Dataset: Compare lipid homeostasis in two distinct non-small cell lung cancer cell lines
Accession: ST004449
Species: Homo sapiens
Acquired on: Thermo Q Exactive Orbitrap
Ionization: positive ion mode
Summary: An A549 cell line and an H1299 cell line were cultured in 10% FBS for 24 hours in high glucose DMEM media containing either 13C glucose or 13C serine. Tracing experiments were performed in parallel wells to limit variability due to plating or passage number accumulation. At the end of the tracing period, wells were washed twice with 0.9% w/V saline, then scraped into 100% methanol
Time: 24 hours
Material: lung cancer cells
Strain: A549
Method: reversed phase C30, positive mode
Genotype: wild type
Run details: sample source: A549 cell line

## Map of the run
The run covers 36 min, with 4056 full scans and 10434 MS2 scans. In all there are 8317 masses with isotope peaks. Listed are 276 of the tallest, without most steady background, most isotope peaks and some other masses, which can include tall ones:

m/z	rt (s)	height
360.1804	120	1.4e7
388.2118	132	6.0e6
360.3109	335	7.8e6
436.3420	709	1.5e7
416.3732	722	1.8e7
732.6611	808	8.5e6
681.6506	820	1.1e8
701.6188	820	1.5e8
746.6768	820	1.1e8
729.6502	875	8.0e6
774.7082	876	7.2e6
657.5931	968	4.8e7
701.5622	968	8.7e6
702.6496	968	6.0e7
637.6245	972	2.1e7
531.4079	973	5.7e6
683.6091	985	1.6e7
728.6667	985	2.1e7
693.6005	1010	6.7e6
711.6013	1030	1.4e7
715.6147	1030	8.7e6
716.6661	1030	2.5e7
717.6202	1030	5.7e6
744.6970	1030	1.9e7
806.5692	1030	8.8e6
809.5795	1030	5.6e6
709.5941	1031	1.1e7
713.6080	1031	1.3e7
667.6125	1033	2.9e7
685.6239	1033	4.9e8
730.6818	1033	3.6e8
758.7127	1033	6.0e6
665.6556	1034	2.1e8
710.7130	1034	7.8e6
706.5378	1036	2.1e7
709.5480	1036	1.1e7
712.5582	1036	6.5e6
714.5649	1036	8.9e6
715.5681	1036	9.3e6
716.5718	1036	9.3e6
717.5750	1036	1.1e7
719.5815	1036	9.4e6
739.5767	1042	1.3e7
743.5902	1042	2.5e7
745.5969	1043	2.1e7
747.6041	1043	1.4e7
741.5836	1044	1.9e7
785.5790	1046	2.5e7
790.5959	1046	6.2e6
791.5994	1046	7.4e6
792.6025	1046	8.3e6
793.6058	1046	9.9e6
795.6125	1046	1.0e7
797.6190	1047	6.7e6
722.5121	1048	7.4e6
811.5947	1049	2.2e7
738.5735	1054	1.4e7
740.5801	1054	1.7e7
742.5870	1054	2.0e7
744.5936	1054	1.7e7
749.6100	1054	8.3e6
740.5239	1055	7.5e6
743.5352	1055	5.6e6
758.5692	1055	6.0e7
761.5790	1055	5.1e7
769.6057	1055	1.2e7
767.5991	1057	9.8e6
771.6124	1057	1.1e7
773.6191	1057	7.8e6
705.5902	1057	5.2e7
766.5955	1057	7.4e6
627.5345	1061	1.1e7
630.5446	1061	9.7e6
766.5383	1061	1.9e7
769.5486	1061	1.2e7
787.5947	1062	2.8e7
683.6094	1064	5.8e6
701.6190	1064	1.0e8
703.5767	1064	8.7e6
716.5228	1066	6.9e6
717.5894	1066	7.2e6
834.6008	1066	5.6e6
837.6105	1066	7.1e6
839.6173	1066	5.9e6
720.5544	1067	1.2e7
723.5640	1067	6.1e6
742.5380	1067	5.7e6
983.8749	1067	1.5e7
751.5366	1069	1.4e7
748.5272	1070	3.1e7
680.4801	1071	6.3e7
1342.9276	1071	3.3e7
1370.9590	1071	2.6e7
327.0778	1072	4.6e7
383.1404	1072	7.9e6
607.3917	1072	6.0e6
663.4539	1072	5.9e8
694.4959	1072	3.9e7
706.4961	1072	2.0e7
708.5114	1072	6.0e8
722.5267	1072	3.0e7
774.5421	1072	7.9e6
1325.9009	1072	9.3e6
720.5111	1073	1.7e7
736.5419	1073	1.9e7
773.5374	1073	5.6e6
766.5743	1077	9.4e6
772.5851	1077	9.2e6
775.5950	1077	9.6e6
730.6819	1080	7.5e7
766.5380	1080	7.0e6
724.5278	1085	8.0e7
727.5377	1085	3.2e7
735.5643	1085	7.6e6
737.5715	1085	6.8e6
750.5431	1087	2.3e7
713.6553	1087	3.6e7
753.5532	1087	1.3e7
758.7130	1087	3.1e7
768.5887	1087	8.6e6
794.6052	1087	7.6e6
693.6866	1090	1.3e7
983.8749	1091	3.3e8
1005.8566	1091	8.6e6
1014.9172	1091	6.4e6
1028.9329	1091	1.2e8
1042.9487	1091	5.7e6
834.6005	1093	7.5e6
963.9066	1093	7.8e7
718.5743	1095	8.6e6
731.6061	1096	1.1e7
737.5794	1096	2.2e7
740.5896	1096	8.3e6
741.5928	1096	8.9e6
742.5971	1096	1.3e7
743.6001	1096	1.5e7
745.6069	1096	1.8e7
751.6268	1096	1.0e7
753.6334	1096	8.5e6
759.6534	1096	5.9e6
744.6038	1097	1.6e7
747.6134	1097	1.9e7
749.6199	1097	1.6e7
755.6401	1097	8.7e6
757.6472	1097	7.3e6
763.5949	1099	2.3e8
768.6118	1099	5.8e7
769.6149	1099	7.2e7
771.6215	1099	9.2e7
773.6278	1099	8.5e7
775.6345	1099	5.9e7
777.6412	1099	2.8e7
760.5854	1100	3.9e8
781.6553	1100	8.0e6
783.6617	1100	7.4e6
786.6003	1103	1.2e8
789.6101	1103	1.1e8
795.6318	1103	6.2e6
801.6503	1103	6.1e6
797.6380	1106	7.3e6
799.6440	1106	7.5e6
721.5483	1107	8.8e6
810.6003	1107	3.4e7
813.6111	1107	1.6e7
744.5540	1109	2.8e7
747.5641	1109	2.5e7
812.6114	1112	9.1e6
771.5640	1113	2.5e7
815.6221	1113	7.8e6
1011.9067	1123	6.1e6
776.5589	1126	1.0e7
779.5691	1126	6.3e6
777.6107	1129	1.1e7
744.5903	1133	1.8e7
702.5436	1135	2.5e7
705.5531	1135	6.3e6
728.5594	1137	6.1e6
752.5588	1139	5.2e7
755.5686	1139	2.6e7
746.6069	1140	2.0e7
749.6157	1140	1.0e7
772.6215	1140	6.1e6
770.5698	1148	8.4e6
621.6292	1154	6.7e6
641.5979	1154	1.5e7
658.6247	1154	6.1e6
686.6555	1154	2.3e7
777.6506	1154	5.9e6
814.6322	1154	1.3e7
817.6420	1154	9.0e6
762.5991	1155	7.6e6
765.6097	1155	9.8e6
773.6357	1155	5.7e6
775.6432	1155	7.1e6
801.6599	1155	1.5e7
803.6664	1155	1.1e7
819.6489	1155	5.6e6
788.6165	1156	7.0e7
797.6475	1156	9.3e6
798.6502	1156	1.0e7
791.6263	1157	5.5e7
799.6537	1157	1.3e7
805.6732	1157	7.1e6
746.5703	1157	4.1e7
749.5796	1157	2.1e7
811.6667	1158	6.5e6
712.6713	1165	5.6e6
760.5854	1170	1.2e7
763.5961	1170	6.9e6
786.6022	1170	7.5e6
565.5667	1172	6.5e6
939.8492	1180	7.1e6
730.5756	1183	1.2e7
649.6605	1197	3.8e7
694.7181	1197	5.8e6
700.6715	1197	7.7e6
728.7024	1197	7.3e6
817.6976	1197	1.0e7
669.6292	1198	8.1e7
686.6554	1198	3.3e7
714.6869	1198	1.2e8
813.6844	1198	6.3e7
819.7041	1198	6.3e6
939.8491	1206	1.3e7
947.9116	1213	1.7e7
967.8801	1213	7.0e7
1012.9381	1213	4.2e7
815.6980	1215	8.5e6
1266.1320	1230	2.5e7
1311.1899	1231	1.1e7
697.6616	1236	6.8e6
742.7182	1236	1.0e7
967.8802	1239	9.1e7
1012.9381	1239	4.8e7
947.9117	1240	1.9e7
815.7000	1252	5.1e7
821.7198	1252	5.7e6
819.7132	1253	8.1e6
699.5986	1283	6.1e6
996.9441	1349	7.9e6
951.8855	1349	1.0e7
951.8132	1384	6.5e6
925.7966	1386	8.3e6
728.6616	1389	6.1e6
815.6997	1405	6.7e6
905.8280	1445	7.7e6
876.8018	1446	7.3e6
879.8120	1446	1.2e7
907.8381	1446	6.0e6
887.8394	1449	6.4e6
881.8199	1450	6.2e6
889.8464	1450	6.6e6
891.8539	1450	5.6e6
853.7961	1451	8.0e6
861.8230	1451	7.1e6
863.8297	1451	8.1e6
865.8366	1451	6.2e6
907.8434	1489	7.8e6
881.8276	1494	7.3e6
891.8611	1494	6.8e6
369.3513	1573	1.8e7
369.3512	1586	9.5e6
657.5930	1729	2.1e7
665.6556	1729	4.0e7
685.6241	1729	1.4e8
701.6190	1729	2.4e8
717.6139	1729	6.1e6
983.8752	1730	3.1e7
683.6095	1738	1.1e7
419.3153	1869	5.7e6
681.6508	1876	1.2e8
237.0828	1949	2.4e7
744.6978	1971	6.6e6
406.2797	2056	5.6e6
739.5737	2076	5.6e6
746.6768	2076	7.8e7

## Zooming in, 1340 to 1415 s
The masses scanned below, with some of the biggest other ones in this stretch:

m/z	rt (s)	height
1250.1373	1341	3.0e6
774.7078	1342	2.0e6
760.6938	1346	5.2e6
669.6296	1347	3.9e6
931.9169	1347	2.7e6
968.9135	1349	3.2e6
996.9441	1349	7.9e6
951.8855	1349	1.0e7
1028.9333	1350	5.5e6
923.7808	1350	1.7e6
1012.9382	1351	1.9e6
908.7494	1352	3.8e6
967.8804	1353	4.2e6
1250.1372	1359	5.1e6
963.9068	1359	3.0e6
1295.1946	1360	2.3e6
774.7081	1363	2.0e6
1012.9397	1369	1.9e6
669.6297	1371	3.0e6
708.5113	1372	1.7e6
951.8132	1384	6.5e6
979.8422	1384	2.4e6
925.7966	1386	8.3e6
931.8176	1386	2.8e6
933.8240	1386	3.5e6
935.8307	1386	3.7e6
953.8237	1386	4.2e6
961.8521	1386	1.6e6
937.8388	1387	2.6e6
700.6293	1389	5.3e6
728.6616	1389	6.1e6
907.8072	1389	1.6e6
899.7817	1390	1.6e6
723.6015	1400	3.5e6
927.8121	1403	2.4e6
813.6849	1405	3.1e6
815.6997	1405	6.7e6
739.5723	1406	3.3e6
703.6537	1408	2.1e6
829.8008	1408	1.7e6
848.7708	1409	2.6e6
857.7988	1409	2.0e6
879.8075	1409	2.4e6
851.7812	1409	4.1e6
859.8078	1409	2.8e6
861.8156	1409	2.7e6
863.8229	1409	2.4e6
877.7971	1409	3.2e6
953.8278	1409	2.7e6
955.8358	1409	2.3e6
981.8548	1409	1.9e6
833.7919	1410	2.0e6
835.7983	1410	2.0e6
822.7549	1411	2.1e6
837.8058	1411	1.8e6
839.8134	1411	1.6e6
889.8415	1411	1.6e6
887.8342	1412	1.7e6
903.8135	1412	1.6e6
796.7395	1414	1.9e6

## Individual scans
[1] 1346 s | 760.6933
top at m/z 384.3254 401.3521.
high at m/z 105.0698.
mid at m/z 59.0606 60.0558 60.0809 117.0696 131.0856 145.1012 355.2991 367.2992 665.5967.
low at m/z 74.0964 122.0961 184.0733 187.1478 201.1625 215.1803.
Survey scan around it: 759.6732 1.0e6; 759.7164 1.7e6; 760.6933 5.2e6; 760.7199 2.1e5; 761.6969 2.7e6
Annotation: Low-mass fragments fit 145.1012 C11H13+, 131.0856 C10H11+, 117.0696 C9H9+, 105.0698 C8H9+, 60.0809 C3H10N+, 59.0606 C2H7N2+. Formula: undetermined. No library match.

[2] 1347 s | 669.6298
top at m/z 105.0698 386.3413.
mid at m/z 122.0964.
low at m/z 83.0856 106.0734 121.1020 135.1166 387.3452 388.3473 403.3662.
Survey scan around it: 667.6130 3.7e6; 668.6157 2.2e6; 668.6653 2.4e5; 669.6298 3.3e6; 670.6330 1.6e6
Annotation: [M+H]+ of C44H80N2O2; a weak lead is CCCCCCCCCCCCCCCCCC(=O)NCc1cccc(CNC(=O)CCCCCCCCCCCCCCCCC)c1 or something close to it. Estimated probability 0.62.
Assigned peaks:
  105.0698: C8H9+
  122.0964: C8H12N+
  386.3413: C26H44NO+
  403.3662: C26H47N2O+

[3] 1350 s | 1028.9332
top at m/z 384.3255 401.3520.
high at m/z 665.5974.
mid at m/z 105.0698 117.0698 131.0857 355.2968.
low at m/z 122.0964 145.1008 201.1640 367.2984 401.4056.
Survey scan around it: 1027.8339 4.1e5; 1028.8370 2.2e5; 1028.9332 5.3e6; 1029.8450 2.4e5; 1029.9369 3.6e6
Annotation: Low-mass fragments fit 131.0857 C10H11+, 117.0698 C9H9+, 105.0698 C8H9+. Formula: undetermined. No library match.

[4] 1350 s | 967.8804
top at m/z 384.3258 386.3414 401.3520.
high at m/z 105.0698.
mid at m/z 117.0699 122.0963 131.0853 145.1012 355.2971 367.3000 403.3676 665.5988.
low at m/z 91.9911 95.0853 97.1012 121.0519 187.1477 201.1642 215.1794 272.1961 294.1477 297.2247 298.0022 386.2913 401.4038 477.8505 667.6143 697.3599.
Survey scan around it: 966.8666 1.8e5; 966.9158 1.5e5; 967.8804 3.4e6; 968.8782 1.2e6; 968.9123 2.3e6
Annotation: Low-mass fragments fit 145.1012 C11H13+, 131.0853 C10H11+, 122.0963 C8H12N+, 117.0699 C9H9+, 105.0698 C8H9+. Formula: undetermined. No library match.

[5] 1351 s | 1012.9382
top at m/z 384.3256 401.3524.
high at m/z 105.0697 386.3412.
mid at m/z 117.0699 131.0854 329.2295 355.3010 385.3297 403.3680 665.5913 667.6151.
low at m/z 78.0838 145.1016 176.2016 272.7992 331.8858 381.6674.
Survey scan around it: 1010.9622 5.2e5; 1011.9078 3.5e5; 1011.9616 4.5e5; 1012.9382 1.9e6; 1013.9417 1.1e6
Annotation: Low-mass fragments fit 131.0854 C10H11+, 117.0699 C9H9+, 105.0697 C8H9+. Formula: undetermined. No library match.

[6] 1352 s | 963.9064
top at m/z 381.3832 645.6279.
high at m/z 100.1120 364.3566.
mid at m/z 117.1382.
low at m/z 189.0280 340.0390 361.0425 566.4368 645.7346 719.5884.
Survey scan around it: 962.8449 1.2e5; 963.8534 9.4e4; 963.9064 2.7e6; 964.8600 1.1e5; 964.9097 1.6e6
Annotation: Low-mass fragments fit 117.1382 C6H17N2+, 100.1120 C6H14N+. Formula: undetermined. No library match.

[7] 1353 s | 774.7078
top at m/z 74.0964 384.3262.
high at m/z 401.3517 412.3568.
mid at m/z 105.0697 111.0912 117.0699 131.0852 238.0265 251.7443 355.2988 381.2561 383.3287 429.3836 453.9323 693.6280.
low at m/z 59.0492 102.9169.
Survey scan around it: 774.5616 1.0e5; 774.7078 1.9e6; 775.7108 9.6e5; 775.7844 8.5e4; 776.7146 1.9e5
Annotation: Low-mass fragments fit 131.0852 C10H11+, 117.0699 C9H9+, 111.0912 C6H11N2+, 105.0697 C8H9+, 74.0964 C4H12N+. Formula: undetermined. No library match.

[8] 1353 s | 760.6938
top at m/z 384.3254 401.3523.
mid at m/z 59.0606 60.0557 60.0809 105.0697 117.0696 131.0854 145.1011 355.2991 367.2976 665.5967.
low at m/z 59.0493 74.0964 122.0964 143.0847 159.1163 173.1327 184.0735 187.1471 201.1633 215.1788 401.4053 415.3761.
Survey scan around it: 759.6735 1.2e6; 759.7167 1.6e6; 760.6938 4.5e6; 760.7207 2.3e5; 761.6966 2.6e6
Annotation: Low-mass fragments fit 145.1011 C11H13+, 131.0854 C10H11+, 117.0696 C9H9+, 105.0697 C8H9+, 60.0809 C3H10N+, 59.0606 C2H7N2+. Formula: undetermined. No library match.

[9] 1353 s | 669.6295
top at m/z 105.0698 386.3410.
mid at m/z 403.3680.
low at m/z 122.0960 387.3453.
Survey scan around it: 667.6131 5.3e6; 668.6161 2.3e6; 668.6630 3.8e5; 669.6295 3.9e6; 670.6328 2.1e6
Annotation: [M+H]+ of C44H80N2O2; a weak lead is CCCCCCCCCCCCCCCCCC(=O)NCc1cccc(CNC(=O)CCCCCCCCCCCCCCCCC)c1 or something close to it. Estimated probability 0.62.
Assigned peaks:
  105.0698: C8H9+
  122.0960: C8H12N+
  386.3410: C26H44NO+
  403.3680: C26H47N2O+

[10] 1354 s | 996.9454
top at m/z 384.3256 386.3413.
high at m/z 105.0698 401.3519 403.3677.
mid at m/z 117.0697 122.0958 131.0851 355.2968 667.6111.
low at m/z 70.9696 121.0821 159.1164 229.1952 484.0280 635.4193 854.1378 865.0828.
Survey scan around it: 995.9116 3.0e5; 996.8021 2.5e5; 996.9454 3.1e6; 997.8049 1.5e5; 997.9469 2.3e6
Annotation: Low-mass fragments fit 131.0851 C10H11+, 122.0958 C8H12N+, 117.0697 C9H9+, 105.0698 C8H9+. Formula: undetermined. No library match.

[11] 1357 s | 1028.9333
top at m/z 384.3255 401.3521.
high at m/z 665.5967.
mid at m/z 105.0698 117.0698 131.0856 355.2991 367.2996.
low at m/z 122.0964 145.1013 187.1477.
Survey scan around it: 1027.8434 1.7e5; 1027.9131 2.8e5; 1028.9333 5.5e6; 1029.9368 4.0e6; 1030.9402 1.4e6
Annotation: Low-mass fragments fit 131.0856 C10H11+, 117.0698 C9H9+, 105.0698 C8H9+. Formula: undetermined. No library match.

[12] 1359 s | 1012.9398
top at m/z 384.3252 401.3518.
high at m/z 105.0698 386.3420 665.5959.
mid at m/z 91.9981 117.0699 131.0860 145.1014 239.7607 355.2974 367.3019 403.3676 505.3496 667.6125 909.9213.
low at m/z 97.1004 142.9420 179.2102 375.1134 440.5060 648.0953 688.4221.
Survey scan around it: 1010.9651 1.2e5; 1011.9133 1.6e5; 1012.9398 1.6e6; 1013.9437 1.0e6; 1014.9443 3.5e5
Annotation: Low-mass fragments fit 145.1014 C11H13+, 131.0860 C10H11+, 117.0699 C9H9+, 105.0698 C8H9+. Formula: undetermined. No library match.

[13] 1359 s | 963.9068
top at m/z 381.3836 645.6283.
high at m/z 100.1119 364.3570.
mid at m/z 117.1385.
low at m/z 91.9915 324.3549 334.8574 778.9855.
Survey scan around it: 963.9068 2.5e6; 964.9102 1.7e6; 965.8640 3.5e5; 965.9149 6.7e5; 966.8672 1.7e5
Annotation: Low-mass fragments fit 117.1385 C6H17N2+, 100.1119 C6H14N+. Formula: undetermined. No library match.

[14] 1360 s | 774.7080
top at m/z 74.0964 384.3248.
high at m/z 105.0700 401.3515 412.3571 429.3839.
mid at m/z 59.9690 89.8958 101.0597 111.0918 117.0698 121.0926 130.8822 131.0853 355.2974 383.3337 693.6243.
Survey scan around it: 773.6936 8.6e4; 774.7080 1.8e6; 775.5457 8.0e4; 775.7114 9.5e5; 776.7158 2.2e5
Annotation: Low-mass fragments fit 131.0853 C10H11+, 117.0698 C9H9+, 111.0918 C6H11N2+, 105.0700 C8H9+, 101.0597 C5H9O2+, 74.0964 C4H12N+. Formula: undetermined. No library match.

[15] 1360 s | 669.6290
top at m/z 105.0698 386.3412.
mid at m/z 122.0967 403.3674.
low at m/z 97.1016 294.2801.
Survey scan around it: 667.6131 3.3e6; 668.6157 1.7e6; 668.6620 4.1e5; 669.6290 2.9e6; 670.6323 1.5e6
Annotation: Best ion formula, uncertain: C44H81N2O2+. Estimated probability 0.87.
Assigned peaks:
  105.0698: C8H9+
  122.0967: C8H12N+
  386.3412: C26H44NO+
  403.3674: C26H47N2O+

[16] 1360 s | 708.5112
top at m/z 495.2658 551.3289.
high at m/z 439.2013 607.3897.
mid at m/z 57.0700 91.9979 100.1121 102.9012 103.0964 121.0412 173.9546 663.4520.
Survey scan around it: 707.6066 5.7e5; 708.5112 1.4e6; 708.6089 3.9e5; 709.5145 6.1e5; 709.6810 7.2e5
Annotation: Neutral losses: C2H7N to 663.4520. Low-mass fragments fit 100.1121 C6H14N+, 57.0700 C4H9+. Candidate ion formulas, none certain: C44H71NO4P+, score 0.24. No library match.

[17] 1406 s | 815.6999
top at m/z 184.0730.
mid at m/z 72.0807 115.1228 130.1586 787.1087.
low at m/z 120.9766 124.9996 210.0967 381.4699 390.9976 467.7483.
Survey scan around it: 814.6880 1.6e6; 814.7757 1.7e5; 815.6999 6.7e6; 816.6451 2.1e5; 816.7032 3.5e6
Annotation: SM 42:1;O2, C47H95N2O6P, [M+H]+; sphingomyelin by its class-specific fragments.
Assigned peaks:
  72.0807: C4H10N+
  115.1228: C6H15N2+
  124.9996: C2H6O4P+
  130.1586: C8H20N+
  184.0730: C5H15NO4P+

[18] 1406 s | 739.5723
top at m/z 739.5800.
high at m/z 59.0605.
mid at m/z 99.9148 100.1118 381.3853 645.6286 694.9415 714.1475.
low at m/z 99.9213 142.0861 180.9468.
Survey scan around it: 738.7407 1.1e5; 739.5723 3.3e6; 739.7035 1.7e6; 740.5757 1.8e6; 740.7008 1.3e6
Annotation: Low-mass fragments fit 100.1118 C6H14N+, 59.0605 C2H7N2+. Formula: undetermined. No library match.

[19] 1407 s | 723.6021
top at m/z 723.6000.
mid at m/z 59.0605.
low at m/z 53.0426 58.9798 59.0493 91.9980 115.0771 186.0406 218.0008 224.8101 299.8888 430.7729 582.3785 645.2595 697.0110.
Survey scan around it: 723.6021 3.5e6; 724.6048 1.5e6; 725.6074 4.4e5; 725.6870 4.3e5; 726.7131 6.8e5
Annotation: Low-mass fragments fit 59.0605 C2H7N2+, 59.0493 C3H7O+. Formula: undetermined. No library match.

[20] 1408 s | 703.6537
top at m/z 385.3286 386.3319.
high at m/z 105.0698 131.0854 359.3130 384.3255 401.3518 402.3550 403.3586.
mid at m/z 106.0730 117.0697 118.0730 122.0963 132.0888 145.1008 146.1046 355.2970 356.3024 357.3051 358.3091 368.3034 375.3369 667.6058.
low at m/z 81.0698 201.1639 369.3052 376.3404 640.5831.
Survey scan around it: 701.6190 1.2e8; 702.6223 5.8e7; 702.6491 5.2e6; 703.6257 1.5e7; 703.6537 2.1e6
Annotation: Low-mass fragments fit 145.1008 C11H13+, 131.0854 C10H11+, 122.0963 C8H12N+, 117.0697 C9H9+, 105.0698 C8H9+. Formula: undetermined. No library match. The spectrum may be mixed.

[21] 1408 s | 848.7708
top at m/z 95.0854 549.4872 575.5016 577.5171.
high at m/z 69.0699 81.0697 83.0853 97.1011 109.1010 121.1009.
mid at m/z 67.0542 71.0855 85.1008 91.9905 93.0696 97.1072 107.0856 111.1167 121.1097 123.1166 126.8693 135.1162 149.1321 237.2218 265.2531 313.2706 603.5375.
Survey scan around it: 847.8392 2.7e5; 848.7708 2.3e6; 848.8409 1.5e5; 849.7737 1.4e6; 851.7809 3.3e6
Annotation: triacylglycerol; TG 50:2; C53H98O6; [M+NH4]+.
Assigned peaks:
  67.0542: C5H7+
  69.0699: C5H9+
  71.0855: C5H11+
  81.0697: C6H9+
  83.0853: C6H11+
  85.1008: C6H13+
  93.0696: C7H9+
  95.0854: C7H11+
  97.1011: C7H13+
  107.0856: C8H11+
  109.1010: C8H13+
  111.1167: C8H15+
  121.1009: C9H13+
  123.1166: C9H15+
  135.1162: C10H15+
  149.1321: C11H17+
  237.2218: C16H29O+
  265.2531: C18H33O+
  549.4872: C35H65O4+
  575.5016: C37H67O4+
  577.5171: C37H69O4+
  603.5375: C39H71O4+

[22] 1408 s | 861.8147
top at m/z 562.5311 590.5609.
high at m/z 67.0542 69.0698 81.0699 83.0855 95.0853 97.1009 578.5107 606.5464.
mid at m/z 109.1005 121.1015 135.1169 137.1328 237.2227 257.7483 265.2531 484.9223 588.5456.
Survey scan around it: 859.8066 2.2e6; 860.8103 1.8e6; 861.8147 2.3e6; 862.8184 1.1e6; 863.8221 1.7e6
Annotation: Low-mass fragments fit 137.1328 C10H17+, 135.1169 C10H15+, 121.1015 C9H13+, 109.1005 C8H13+, 97.1009 C7H13+, 95.0853 C7H11+, 83.0855 C6H11+, 81.0699 C6H9+, 69.0698 C5H9+, 67.0542 C5H7+. Formula: undetermined. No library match.

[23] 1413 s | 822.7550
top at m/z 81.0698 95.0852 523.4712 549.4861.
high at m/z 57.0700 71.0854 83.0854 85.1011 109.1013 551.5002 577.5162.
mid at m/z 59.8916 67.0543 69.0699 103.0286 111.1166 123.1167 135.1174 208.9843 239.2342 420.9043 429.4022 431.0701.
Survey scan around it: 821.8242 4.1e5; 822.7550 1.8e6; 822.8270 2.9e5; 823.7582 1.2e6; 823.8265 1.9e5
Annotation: [M+NH4]+ of TG 48:1, C51H96O6 (rule-based lipid annotation). Sum composition; the individual chains are not resolved.
Assigned peaks:
  57.0700: C4H9+
  67.0543: C5H7+
  69.0699: C5H9+
  71.0854: C5H11+
  81.0698: C6H9+
  83.0854: C6H11+
  85.1011: C6H13+
  95.0852: C7H11+
  109.1013: C8H13+
  111.1166: C8H15+
  123.1167: C9H15+
  135.1174: C10H15+
  523.4712: C33H63O4+
  549.4861: C35H65O4+
  551.5002: C35H67O4+
  577.5162: C37H69O4+

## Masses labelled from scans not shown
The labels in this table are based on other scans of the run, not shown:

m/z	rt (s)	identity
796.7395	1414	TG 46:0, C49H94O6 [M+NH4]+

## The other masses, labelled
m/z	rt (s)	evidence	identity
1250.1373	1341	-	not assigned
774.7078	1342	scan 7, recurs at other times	not assigned (perhaps background, or a peak's tail)
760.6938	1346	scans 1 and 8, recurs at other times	not assigned (perhaps background, or a peak's tail)
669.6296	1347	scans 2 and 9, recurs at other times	tentatively CCCCCCCCCCCCCCCCCC(=O)NCc1cccc(CNC(=O)CCCCCCCCCCCCCCCCC)c1 or an isomer, C44H80N2O2 [M+H]+, usually a lab contaminant (perhaps background, or a peak's tail)
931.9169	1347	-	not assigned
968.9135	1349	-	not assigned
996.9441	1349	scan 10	not assigned
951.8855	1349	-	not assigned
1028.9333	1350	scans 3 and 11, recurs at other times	not assigned (perhaps background, or a peak's tail)
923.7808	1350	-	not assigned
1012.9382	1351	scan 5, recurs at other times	not assigned (perhaps background, or a peak's tail)
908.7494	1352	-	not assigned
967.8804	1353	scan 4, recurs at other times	not assigned (perhaps background, or a peak's tail)
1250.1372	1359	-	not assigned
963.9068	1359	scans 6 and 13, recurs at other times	not assigned (perhaps background, or a peak's tail)
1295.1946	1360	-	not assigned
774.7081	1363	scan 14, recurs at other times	not assigned (perhaps background, or a peak's tail)
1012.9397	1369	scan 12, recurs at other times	not assigned (perhaps background, or a peak's tail)
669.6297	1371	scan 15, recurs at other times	tentatively C44H81N2O2+ (perhaps background, or a peak's tail)
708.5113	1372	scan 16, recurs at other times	not assigned (perhaps background, or a peak's tail)
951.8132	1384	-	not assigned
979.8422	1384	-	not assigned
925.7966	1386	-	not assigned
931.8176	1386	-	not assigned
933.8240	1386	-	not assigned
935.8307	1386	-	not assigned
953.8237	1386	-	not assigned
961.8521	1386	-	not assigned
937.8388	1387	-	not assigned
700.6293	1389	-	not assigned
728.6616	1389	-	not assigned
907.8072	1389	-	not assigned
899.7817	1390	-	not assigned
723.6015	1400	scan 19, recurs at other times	not assigned (perhaps background, or a peak's tail)
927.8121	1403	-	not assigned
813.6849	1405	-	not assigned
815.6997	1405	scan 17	SM 42:1;O2, C47H95N2O6P [M+H]+
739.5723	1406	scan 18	not assigned
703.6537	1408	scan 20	not assigned
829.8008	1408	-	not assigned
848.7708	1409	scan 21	TG 50:2, C53H98O6 [M+NH4]+
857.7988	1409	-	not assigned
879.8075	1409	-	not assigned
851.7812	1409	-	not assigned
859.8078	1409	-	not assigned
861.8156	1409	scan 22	not assigned
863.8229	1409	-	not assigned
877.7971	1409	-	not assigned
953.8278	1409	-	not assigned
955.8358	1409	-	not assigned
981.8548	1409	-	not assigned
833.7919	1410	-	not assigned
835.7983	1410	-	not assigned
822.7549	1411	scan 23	TG 48:1, C51H96O6 [M+NH4]+
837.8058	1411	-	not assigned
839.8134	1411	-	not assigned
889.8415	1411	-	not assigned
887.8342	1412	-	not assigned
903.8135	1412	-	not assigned